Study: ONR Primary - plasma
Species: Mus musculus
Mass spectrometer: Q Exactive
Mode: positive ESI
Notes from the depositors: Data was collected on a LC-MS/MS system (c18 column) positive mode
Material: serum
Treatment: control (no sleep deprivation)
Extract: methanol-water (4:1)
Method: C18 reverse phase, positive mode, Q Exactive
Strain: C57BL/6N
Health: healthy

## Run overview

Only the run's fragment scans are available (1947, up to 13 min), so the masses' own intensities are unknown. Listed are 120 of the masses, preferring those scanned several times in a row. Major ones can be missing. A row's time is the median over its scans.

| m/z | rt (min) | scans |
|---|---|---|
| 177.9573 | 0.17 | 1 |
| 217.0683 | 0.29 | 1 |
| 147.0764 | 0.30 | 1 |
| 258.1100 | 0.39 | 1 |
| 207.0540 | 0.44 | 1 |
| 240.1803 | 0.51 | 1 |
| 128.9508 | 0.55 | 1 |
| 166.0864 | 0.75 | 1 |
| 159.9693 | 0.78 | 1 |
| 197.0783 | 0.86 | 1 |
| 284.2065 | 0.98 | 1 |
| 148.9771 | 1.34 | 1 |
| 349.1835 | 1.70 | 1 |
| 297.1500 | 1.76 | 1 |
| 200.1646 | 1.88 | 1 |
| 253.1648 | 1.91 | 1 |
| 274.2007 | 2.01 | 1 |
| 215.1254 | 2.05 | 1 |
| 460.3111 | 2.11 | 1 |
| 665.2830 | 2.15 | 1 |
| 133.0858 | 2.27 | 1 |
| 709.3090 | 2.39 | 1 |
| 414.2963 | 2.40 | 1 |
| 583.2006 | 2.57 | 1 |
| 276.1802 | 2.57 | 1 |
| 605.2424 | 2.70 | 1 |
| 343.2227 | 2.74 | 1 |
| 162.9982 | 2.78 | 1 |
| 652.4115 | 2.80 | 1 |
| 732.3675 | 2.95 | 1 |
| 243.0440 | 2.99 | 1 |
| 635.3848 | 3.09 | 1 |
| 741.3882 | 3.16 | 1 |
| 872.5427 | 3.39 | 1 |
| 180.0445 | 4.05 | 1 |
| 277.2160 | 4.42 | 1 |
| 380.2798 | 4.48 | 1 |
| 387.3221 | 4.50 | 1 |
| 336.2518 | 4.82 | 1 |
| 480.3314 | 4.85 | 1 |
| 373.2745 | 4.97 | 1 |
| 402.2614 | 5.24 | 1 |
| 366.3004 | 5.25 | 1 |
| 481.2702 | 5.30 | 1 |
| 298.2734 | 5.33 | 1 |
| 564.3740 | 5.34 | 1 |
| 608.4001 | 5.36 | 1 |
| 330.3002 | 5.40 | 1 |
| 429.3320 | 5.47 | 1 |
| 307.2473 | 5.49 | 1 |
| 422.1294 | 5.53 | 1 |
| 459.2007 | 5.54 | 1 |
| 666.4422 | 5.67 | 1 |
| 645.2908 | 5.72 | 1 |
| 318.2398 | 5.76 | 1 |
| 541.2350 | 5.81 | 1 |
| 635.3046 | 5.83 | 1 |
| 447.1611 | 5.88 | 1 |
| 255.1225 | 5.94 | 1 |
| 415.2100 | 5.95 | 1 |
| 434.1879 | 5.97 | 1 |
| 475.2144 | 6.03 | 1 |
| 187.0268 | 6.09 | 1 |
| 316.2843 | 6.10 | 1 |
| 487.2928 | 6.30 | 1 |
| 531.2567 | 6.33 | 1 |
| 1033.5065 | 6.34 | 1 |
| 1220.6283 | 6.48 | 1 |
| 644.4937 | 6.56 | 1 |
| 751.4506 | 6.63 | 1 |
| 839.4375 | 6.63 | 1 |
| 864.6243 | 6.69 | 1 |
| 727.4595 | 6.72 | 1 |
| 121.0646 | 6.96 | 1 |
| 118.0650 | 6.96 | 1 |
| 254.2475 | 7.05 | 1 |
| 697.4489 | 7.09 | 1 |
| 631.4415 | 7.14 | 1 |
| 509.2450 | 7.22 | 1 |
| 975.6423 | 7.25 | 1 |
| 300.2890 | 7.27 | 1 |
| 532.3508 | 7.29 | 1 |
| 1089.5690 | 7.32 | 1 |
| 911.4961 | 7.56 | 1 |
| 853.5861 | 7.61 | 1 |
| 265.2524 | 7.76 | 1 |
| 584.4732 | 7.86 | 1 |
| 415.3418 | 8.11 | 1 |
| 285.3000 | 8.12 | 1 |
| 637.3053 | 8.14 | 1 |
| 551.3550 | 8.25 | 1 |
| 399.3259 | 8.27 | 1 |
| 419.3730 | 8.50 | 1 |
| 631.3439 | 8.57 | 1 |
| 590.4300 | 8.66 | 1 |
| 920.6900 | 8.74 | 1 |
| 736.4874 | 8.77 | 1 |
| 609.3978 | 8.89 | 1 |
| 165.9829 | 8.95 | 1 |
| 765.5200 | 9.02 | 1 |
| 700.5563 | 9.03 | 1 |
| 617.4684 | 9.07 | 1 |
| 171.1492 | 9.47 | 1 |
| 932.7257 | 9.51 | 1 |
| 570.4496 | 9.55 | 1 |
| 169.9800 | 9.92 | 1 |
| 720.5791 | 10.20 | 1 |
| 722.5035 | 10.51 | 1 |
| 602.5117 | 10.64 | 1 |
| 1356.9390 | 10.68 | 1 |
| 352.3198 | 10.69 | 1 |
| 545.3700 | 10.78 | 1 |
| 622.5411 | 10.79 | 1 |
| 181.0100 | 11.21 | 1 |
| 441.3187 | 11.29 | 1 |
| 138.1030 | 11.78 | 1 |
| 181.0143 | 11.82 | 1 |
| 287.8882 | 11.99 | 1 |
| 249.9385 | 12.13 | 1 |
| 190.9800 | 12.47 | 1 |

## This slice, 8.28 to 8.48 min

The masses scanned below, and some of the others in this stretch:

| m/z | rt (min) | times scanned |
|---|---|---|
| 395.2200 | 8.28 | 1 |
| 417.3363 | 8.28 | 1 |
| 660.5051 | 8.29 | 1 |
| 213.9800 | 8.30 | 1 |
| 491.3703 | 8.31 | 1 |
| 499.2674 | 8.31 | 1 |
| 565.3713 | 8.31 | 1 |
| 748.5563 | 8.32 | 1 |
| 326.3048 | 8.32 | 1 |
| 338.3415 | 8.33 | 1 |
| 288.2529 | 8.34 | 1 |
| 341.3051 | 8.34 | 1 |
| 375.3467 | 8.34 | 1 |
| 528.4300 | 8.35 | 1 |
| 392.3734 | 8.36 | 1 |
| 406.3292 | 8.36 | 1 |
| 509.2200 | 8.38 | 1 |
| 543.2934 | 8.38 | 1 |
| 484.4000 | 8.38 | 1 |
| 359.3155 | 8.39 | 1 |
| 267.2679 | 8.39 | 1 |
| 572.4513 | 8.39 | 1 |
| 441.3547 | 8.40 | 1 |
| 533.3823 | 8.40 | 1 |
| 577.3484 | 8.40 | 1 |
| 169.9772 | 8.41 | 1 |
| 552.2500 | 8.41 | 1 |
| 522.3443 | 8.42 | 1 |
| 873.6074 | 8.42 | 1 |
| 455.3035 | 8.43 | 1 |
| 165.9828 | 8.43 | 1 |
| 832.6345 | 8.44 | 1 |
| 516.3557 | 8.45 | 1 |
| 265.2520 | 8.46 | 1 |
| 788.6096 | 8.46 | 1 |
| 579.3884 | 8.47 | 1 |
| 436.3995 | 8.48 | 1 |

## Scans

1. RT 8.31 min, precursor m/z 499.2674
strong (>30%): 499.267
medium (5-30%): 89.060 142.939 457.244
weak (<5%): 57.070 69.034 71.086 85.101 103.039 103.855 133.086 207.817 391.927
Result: Fragments with one fitting formula: 103.039 C4H7O3+, 89.060 C4H9O2+, 85.101 C6H13+, 71.086 C5H11+, 69.034 C4H5O+, 57.070 C4H9+. Possible markers: 89.060 (polyethylene glycol unit). No formula scored well. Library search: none.

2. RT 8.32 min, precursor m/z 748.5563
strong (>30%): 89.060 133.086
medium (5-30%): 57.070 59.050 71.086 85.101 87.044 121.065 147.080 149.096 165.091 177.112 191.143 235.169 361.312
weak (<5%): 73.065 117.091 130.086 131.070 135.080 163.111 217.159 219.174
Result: Tentative formulas, best first: C40H78NO11+ 0.84. Assuming C40H78NO11+: fragments: 235.169 C15H23O2+, 191.143 C13H19O+, 165.091 C10H13O2+, 149.096 C10H13O+, 147.080 C10H11O+, 135.080 C9H11O+, 131.070 C6H11O3+, 121.065 C8H9O+, 87.044 C4H7O2+, 85.101 C6H13+, 71.086 C5H11+, 59.050 C3H7O+, 57.070 C4H9+. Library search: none.

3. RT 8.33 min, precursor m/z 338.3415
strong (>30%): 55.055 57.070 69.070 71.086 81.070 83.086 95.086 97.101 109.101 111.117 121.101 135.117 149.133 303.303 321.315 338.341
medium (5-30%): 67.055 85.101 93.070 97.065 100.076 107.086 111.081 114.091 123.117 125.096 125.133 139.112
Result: FA 22:1 amide, C22H43NO, [M+H]+ (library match).
Fragment ions:
  m/z 55.055 C4H7+
  m/z 57.070 C4H9+
  m/z 67.055 C5H7+
  m/z 69.070 C5H9+
  m/z 71.086 C5H11+
  m/z 81.070 C6H9+
  m/z 83.086 C6H11+
  m/z 85.101 C6H13+
  m/z 93.070 C7H9+
  m/z 95.086 C7H11+
  m/z 97.065 C6H9O+
  m/z 97.101 C7H13+
  m/z 100.076 C5H10NO+
  m/z 107.086 C8H11+
  m/z 109.101 C8H13+
  m/z 111.081 C7H11O+
  m/z 111.117 C8H15+
  m/z 114.091 C6H12NO+
  m/z 121.101 C9H13+
  m/z 123.117 C9H15+
  m/z 125.096 C8H13O+
  m/z 125.133 C9H17+
  m/z 135.117 C10H15+
  m/z 139.112 C9H15O+ (loss of C13H29N)
  m/z 149.133 C11H17+
  m/z 303.303 C22H39+ (loss of H2O + NH3)
  m/z 321.315 C22H41O+ (loss of NH3)
  m/z 338.341 C22H44NO+ (precursor)

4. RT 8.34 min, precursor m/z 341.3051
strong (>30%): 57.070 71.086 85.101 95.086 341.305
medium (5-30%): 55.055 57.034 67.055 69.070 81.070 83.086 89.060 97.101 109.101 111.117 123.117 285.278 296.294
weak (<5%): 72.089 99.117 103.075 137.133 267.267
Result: Composition C21H41O3+; not identified further. Class: Glycerolipids.
Fragment ions:
  m/z 55.055 C4H7+
  m/z 57.034 C3H5O+
  m/z 57.070 C4H9+
  m/z 67.055 C5H7+
  m/z 69.070 C5H9+
  m/z 71.086 C5H11+
  m/z 81.070 C6H9+
  m/z 83.086 C6H11+
  m/z 85.101 C6H13+
  m/z 95.086 C7H11+
  m/z 97.101 C7H13+
  m/z 103.075 C5H11O2+
  m/z 109.101 C8H13+
  m/z 111.117 C8H15+
  m/z 123.117 C9H15+
  m/z 137.133 C10H17+
  m/z 285.278 C18H37O2+ (loss of C3H4O)
  m/z 341.305 C21H41O3+ (precursor)

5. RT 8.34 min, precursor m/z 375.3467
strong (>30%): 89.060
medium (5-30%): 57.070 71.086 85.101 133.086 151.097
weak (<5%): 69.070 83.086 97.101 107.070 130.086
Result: Tentatively 1-[2-[2-(2-butoxyethoxy)ethoxy]ethoxy]dodecane, CCCCCCCCCCCCOCCOCCOCCOCCCC or a related isomer (C22H46O4, [M+H]+). Class: Organooxygen compounds.
Fragment ions:
  m/z 57.070 C4H9+
  m/z 71.086 C5H11+
  m/z 85.101 C6H13+
  m/z 107.070 C4H11O3+
  m/z 151.097 C6H15O4+

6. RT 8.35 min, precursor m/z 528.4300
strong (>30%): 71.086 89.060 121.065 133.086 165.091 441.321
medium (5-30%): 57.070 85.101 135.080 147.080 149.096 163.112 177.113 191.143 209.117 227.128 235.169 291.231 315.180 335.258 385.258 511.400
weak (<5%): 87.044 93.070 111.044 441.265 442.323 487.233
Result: Fragments with one fitting formula: 163.112 C11H15O+, 149.096 C10H13O+, 135.080 C9H11O+, 121.065 C8H9O+, 89.060 C4H9O2+, 85.101 C6H13+, 71.086 C5H11+, 57.070 C4H9+. Possible markers: 89.060 (polyethylene glycol unit). No formula scored well. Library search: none.

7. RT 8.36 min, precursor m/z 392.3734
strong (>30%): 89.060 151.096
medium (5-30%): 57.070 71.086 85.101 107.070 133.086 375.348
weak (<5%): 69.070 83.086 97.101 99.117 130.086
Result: Comes out with scan 5, and the two masses fit one molecule, C22H46O4, as [M+H]+ there and [M+NH4]+ here. From this scan alone: [M+NH4]+ of C22H46O4; probably 2-[2-(2-hexadecoxyethoxy)ethoxy]ethanol, CCCCCCCCCCCCCCCCOCCOCCOCCO or a near isomer. Class: Organooxygen compounds.
Fragment ions:
  m/z 57.070 C4H9+
  m/z 71.086 C5H11+
  m/z 85.101 C6H13+
  m/z 107.070 C4H11O3+
  m/z 151.096 C6H15O4+
  m/z 375.348 C22H47O4+ (loss of NH3)

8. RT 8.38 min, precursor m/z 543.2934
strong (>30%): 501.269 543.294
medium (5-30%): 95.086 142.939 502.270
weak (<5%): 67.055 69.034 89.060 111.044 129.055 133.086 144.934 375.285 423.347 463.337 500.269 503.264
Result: Fragments with one fitting formula: 111.044 C6H7O2+, 95.086 C7H11+, 89.060 C4H9O2+. No formula scored well. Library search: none.

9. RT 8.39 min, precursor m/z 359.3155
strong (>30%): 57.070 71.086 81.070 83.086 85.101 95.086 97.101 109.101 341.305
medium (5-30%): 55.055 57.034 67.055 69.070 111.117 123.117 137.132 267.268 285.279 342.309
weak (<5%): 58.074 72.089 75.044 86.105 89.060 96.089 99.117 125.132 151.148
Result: C21H42O4, seen as [M+H]+: MG 18:0.
Fragment ions:
  m/z 55.055 C4H7+
  m/z 57.034 C3H5O+
  m/z 57.070 C4H9+
  m/z 67.055 C5H7+
  m/z 69.070 C5H9+
  m/z 71.086 C5H11+
  m/z 75.044 C3H7O2+
  m/z 81.070 C6H9+
  m/z 83.086 C6H11+
  m/z 85.101 C6H13+
  m/z 95.086 C7H11+
  m/z 97.101 C7H13+
  m/z 99.117 C7H15+
  m/z 109.101 C8H13+
  m/z 111.117 C8H15+
  m/z 123.117 C9H15+
  m/z 125.132 C9H17+
  m/z 137.132 C10H17+
  m/z 151.148 C11H19+
  m/z 267.268 C18H35O+ (loss of C3H8O3)
  m/z 285.279 C18H37O2+ (loss of C3H6O2)
  m/z 341.305 C21H41O3+ (loss of H2O)

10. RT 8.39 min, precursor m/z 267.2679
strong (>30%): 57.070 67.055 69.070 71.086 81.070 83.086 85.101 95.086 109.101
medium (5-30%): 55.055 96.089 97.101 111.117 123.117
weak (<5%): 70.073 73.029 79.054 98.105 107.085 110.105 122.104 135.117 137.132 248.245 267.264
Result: Composition C18H35O+; not identified further.
Structure candidates for C18H34O [M+H]+, most likely first:
  octadec-1-yn-3-ol, C#CC(O)CCCCCCCCCCCCCCC: 0.05
  octadec-1-en-5-one, C=CCCC(=O)CCCCCCCCCCCCC: 0.05
  octadec-17-en-6-one, C=CCCCCCCCCCCC(=O)CCCCC: 0.04
  something else: 0.86
Fragment ions:
  m/z 55.055 C4H7+
  m/z 57.070 C4H9+
  m/z 67.055 C5H7+
  m/z 69.070 C5H9+ (loss of C13H26O)
  m/z 71.086 C5H11+ (loss of C13H24O)
  m/z 81.070 C6H9+ (loss of C12H26O)
  m/z 83.086 C6H11+ (loss of C12H24O)
  m/z 85.101 C6H13+ (loss of C12H22O)
  m/z 95.086 C7H11+ (loss of C11H24O)
  m/z 97.101 C7H13+ (loss of C11H22O)
  m/z 109.101 C8H13+ (loss of C10H22O)
  m/z 111.117 C8H15+ (loss of C10H20O)
  m/z 123.117 C9H15+ (loss of C9H20O)

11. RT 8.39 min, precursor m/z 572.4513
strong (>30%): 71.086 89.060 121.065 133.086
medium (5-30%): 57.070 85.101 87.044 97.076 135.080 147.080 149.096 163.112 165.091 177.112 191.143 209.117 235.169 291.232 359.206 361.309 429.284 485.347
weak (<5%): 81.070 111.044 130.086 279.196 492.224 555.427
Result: Ion C32H62NO7+, likely [M+NH4]+ of C32H58O7; structure open. Class: Benzene and substituted derivatives.
Fragment ions:
  m/z 57.070 C4H9+
  m/z 71.086 C5H11+
  m/z 81.070 C6H9+
  m/z 85.101 C6H13+
  m/z 87.044 C4H7O2+
  m/z 121.065 C8H9O+
  m/z 135.080 C9H11O+
  m/z 147.080 C10H11O+
  m/z 149.096 C10H13O+
  m/z 163.112 C11H15O+
  m/z 165.091 C10H13O2+
  m/z 191.143 C13H19O+
  m/z 209.117 C12H17O3+
  m/z 235.169 C15H23O2+
  m/z 291.232 C19H31O2+
  m/z 359.206 C18H31O7+
  m/z 429.284 C23H41O7+ (loss of C9H21N)
  m/z 485.347 C27H49O7+ (loss of C5H13N)
  m/z 555.427 C32H59O7+ (loss of NH3)

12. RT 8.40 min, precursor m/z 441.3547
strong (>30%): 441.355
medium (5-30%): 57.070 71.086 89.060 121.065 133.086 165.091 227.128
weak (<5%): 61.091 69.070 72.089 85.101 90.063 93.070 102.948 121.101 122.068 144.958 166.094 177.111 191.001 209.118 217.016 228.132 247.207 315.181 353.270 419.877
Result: Tentative composition C24H50NaO5+. Another ion of the same compound would help confirm this.
Fragment ions:
  m/z 57.070 C4H9+
  m/z 69.070 C5H9+
  m/z 71.086 C5H11+
  m/z 85.101 C6H13+
  m/z 93.070 C7H9+
  m/z 121.065 C8H9O+
  m/z 121.101 C9H13+
  m/z 441.355 C24H50NaO5+ (precursor)

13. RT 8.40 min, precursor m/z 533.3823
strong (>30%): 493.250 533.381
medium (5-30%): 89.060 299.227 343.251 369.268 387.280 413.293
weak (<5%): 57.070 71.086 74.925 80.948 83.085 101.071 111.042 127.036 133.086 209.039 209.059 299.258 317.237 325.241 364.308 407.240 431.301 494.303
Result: Tentative composition C24H57N2O8S+. Another ion of the same compound would help confirm this.

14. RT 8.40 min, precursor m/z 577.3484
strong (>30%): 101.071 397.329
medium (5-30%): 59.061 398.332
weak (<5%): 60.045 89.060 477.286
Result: Fragments with one fitting formula: 101.071 C4H9N2O+, 59.061 C2H7N2+. No formula scored well. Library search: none.

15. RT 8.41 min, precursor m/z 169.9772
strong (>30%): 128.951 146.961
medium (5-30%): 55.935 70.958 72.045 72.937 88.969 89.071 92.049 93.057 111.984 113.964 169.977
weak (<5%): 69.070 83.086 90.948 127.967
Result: Likely inorganic or metal-containing ion.

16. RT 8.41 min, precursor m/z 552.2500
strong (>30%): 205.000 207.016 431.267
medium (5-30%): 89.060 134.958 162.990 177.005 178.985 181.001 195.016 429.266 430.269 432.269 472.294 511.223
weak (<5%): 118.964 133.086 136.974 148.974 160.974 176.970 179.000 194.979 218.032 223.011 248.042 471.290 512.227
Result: Neutral losses: SO3 to 472.294. Fragments with one fitting formula: 89.060 C4H9O2+. No formula scored well. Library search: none.

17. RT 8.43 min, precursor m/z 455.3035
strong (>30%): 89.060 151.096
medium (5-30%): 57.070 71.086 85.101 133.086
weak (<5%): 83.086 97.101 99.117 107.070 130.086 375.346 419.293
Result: Fragments with one fitting formula: 89.060 C4H9O2+, 85.101 C6H13+, 71.086 C5H11+, 57.070 C4H9+. Possible markers: 89.060 (polyethylene glycol unit). Tentative formulas, best first: C22H47O7S+ 0.08. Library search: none.

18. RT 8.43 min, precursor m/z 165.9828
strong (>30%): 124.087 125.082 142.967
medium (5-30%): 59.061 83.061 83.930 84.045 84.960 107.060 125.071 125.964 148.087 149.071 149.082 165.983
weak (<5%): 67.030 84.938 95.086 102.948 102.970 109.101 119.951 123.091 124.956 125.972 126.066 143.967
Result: No formula scored well. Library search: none.

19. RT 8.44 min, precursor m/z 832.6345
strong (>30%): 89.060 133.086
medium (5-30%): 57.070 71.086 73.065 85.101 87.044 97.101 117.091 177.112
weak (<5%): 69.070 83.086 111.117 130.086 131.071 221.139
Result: Tentatively CCCCCCCCCCCCCCCCOCCOCCOCCOCCOCCOCCOCCOCCOCCOCCOCCOCCOCCO or a related isomer (C42H86O14, [M+NH4]+).
Structure candidates for C42H86O14 [M+NH4]+, most likely first:
  CCCCCCCCCCCCCCCCOCCOCCOCCOCCOCCOCCOCCOCCOCCOCCOCCOCCOCCO: 0.46
  something else: 0.54
Fragment ions:
  m/z 57.070 C4H9+
  m/z 71.086 C5H11+
  m/z 73.065 C4H9O+
  m/z 85.101 C6H13+
  m/z 87.044 C4H7O2+
  m/z 89.060 C4H9O2+
  m/z 97.101 C7H13+
  m/z 117.091 C6H13O2+
  m/z 177.112 C8H17O4+

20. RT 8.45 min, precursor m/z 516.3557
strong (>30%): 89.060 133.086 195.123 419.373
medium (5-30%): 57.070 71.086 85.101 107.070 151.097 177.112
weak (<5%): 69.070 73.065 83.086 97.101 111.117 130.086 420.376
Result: Tentatively CCCCCCCCCCCCCCCCOCCOCCOCCOCCOS(=O)(=O)O or a related isomer (C24H50O8S, [M+NH4]+). Class: Organic sulfuric acids and derivatives.
Fragment ions:
  m/z 57.070 C4H9+
  m/z 71.086 C5H11+
  m/z 85.101 C6H13+
  m/z 89.060 C4H9O2+
  m/z 97.101 C7H13+
  m/z 107.070 C4H11O3+
  m/z 151.097 C6H15O4+
  m/z 177.112 C8H17O4+
  m/z 195.123 C8H19O5+
  m/z 419.373 C24H51O5+ (loss of H3NO3S)

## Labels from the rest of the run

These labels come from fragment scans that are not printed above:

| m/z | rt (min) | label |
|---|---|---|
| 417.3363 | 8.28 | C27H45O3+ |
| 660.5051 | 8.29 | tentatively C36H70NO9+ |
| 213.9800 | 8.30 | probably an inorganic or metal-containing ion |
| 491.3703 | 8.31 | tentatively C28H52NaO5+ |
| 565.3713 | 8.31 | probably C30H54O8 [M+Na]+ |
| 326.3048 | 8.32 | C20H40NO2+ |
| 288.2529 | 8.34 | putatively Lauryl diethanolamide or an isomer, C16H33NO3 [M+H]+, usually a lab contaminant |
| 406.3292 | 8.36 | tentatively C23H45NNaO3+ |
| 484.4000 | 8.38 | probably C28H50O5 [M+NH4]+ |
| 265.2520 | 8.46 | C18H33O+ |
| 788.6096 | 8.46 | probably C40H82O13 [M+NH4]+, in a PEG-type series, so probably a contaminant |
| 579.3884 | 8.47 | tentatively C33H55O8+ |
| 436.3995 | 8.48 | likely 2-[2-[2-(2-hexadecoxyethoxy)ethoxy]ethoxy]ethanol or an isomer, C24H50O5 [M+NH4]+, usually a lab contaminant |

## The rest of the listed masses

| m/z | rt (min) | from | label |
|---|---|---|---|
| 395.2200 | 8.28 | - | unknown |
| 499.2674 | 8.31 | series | likely a PEG-type polymer or detergent, one of a series with steps of C2H4O |
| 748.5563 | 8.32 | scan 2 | unknown |
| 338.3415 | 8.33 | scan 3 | putatively FA 22:1 amide, C22H43NO [M+H]+, usually a lab contaminant |
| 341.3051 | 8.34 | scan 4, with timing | probably [M+H-H2O]+ of the molecule that gives 359.3155 (putatively MG 18:0) |
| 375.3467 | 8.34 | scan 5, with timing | tentatively 1-[2-[2-(2-butoxyethoxy)ethoxy]ethoxy]dodecane or an isomer, C22H46O4 [M+H]+, usually a lab contaminant, though it may just be [M+H]+ of the molecule that gives 392.3734 (likely 2-[2-(2-hexadecoxyethoxy)ethoxy]ethanol or an isomer), usually a lab contaminant |
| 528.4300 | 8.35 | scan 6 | unknown |
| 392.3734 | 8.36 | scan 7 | likely 2-[2-(2-hexadecoxyethoxy)ethoxy]ethanol or an isomer, C22H46O4 [M+NH4]+, usually a lab contaminant |
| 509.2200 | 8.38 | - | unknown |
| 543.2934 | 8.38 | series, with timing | probably [M+2Na-H]+ of the molecule that gives 516.3557 (tentatively CCCCCCCCCCCCCCCCOCCOCCOCCOCCOS(=O)(=O)O or an isomer), usually a lab contaminant |
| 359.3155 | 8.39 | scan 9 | putatively MG 18:0, C21H42O4 [M+H]+ |
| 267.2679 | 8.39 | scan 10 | C18H35O+ |
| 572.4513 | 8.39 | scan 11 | probably C32H58O7 [M+NH4]+ |
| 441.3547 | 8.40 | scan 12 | tentatively C24H50NaO5+ |
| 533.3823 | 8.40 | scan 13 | tentatively C24H57N2O8S+ |
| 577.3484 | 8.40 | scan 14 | unknown |
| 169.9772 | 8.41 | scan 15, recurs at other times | probably an inorganic or metal-containing ion (perhaps background, or a peak's tail) |
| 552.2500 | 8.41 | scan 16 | unknown |
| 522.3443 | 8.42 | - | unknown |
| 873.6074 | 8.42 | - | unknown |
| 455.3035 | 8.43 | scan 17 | unknown |
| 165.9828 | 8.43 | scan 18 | unknown |
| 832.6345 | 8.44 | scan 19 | tentatively CCCCCCCCCCCCCCCCOCCOCCOCCOCCOCCOCCOCCOCCOCCOCCOCCOCCOCCO or an isomer, C42H86O14 [M+NH4]+, usually a lab contaminant |
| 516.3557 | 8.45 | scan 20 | tentatively CCCCCCCCCCCCCCCCOCCOCCOCCOCCOS(=O)(=O)O or an isomer, C24H50O8S [M+NH4]+, usually a lab contaminant |

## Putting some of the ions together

- At 8.39 min, 2 masses probably come from one molecule, putatively MG 18:0 (C21H42O4): 359.3155 [M+H]+ and 341.3051 [M+H-H2O]+.
- At 8.45 min, 2 masses probably come from one molecule, tentatively CCCCCCCCCCCCCCCCOCCOCCOCCOCCOS(=O)(=O)O or an isomer (C24H50O8S), usually a lab contaminant: 516.3557 [M+NH4]+ and 543.2934 [M+2Na-H]+.